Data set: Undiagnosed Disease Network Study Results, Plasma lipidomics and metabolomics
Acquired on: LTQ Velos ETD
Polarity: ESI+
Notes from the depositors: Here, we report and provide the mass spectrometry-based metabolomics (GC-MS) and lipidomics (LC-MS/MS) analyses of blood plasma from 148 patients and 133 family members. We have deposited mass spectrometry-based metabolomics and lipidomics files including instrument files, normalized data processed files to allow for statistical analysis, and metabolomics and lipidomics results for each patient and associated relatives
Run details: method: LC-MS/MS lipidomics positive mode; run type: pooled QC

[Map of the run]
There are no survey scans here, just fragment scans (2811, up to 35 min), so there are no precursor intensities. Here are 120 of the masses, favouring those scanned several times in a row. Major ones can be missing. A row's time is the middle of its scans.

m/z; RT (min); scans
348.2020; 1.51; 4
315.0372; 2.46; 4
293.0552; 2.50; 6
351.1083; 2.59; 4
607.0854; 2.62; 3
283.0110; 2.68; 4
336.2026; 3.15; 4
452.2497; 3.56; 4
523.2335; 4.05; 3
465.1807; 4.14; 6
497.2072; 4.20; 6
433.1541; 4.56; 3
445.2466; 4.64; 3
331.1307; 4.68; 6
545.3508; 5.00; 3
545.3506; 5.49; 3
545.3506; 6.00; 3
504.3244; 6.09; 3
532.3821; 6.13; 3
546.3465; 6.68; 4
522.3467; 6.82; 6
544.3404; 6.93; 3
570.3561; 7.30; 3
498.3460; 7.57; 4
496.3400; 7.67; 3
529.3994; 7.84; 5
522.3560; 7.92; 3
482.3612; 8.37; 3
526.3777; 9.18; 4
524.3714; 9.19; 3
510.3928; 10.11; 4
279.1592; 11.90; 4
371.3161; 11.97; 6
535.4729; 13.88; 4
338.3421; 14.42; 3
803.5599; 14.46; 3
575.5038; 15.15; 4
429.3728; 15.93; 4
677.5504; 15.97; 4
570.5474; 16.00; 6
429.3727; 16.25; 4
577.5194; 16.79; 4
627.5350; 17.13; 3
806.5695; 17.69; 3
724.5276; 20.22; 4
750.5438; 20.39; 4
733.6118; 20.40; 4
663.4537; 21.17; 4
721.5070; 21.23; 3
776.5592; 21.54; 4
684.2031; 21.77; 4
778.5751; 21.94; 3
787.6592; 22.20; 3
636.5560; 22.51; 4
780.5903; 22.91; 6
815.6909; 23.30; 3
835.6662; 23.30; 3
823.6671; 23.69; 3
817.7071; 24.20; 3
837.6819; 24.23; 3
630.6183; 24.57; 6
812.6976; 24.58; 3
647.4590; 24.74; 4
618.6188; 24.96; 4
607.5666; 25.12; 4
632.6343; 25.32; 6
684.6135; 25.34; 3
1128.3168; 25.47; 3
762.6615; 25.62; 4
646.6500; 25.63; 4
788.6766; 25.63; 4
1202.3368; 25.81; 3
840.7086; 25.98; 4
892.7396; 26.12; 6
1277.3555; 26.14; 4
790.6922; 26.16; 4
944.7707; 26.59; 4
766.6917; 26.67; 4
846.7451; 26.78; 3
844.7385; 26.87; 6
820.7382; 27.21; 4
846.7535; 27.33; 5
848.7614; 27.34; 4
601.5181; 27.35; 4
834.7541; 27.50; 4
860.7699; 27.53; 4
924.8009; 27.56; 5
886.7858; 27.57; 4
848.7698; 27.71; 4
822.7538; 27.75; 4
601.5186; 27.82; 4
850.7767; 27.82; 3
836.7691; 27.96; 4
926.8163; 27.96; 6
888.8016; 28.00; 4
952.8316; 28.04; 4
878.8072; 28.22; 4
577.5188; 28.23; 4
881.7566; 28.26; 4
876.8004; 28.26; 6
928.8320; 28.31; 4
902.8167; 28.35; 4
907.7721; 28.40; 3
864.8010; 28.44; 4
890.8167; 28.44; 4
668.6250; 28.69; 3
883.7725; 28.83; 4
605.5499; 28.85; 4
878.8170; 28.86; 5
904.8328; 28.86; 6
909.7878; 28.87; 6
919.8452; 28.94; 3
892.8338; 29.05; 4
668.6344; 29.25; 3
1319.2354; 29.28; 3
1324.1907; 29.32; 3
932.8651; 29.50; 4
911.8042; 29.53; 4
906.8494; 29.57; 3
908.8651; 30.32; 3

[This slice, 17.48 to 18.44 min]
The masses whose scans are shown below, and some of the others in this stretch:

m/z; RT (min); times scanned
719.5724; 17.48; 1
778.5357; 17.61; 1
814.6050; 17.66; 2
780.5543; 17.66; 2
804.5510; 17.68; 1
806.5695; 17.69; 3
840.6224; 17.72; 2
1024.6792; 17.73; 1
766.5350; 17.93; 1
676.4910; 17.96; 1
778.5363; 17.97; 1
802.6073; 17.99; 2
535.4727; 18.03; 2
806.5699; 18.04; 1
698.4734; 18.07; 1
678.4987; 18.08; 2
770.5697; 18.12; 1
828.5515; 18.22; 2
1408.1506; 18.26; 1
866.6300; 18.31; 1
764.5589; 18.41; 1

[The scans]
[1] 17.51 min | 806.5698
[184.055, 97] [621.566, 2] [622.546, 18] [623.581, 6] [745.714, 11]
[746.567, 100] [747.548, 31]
Tentative composition C46H81NO8P+. A better scan would help confirm this. Some main peaks are unassigned, so the spectrum may be mixed.

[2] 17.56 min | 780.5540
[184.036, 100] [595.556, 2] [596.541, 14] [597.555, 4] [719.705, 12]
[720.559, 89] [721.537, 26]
Tentative composition C44H79NO8P+. A better scan would help confirm this.

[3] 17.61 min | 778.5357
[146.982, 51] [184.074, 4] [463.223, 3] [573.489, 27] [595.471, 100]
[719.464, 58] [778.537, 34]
Tentative composition C42H78NNaO8P+. Likely class: Glycerophospholipids.

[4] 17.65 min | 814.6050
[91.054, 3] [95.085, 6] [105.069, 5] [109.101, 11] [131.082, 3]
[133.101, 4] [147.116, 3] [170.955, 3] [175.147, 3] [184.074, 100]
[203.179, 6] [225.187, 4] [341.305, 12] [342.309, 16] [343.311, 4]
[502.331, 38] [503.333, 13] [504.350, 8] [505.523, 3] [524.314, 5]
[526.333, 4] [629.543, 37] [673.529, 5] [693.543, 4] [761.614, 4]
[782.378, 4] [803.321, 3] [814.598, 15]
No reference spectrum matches. No confident formula. Small ions: 109.101 C8H13+, 105.069 C8H9+, 95.085 C7H11+.

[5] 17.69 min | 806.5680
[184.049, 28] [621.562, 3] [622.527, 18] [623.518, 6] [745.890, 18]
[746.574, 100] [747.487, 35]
Tentative composition C46H81NO8P+. A better scan would help confirm this.

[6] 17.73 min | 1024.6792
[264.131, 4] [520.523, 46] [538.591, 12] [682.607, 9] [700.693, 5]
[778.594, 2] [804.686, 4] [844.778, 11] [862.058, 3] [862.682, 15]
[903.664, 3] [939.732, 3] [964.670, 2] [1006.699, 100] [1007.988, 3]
Tentative composition C52H98NO18+. A better scan would help confirm this. Some main peaks are unassigned, so the spectrum may be mixed.

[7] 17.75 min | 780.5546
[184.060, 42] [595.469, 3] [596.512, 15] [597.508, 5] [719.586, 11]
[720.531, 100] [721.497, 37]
The ion is C44H79NO8P+. A better scan would help confirm this.

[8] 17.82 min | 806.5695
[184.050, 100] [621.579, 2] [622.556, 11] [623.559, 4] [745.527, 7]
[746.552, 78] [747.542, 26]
Ion C46H81NO8P+, likely [M+H]+ of C46H80NO8P; structure open. A better scan would help confirm this.

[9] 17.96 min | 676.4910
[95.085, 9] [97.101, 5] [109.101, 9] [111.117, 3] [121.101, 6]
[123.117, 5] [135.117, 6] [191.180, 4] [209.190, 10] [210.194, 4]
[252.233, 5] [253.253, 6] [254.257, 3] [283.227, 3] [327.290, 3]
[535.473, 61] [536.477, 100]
[M+H]+ of PE 31:1, C36H70NO8P (rule-based lipid annotation).

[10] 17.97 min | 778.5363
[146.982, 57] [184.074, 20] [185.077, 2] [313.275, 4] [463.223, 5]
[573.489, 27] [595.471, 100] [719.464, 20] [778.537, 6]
Fragments: 573.489 C37H65O4+, 146.982 C2H5NaO4P+. Tentative composition C42H78NNaO8P+. Likely class: Glycerophospholipids.

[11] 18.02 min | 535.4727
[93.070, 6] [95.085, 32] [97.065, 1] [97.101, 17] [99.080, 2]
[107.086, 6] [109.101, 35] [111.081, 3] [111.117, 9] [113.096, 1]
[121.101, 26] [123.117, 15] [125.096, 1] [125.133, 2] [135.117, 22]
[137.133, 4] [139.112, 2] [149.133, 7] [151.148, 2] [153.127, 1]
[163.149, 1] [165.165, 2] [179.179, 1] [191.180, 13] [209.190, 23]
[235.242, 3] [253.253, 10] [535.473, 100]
The ion is C34H63O4+. Likely class: Glycerolipids.

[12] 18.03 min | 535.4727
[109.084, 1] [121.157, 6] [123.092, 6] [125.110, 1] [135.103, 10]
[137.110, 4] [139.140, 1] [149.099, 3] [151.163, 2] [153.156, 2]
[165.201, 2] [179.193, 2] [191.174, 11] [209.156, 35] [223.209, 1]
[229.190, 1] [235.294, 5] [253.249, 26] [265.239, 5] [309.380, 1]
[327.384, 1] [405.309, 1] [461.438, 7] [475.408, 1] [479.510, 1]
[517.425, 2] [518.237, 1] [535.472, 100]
The ion is C34H63O4+. A better scan would help confirm this.

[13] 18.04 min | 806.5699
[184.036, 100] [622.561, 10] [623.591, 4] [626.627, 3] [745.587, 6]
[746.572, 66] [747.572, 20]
Tentative composition C46H81NO8P+. A better scan would help confirm this.

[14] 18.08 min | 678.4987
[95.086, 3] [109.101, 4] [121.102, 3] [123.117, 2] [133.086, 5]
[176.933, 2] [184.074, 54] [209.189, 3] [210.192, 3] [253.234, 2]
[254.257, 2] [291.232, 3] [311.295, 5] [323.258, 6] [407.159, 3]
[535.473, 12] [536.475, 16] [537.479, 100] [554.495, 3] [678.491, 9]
Tentative composition C36H71NO8P+. The selected precursor is its M+2 isotope peak.

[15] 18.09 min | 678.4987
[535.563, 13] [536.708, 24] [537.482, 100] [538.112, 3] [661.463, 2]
Tentative composition C36H71NO8P+. The selected precursor is its M+2 isotope peak.

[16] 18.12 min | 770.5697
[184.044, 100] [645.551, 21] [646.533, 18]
Tentative composition C43H81NO8P+.

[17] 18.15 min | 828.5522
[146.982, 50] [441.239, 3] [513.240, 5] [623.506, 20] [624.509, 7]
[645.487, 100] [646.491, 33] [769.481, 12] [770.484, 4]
Fragments: 769.481 C43H71NaO8P+, 623.506 C41H67O4+, 146.982 C2H5NaO4P+. Ion C46H80NNaO8P+, likely [M+Na]+ of C46H80NO8P; structure open. Likely class: Glycerophospholipids.

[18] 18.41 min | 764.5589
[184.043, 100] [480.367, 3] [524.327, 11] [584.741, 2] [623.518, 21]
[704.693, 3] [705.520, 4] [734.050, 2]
Tentative composition C44H79NO7P+. A better scan would help confirm this.

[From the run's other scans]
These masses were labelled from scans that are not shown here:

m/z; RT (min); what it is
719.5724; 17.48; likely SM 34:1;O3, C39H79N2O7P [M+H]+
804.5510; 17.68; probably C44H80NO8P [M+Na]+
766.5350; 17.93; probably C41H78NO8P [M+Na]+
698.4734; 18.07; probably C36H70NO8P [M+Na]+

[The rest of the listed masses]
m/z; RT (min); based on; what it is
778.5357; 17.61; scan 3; tentatively C42H78NNaO8P+
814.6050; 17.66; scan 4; no label
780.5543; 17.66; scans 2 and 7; tentatively C44H79NO8P+
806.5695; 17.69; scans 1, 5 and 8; probably C46H80NO8P [M+H]+
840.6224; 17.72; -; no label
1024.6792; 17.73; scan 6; tentatively C52H98NO18+ (the spectrum may be mixed)
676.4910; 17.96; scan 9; PE 31:1, C36H70NO8P [M+H]+
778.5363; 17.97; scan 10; tentatively C42H78NNaO8P+
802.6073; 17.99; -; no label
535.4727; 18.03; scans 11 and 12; C34H63O4+
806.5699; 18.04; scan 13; tentatively C46H81NO8P+
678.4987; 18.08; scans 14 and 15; perhaps an isotope peak of C36H71NO8P+
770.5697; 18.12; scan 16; tentatively C43H81NO8P+
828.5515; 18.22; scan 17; probably C46H80NO8P [M+Na]+
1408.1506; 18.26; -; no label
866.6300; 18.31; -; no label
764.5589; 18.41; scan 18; tentatively C44H79NO7P+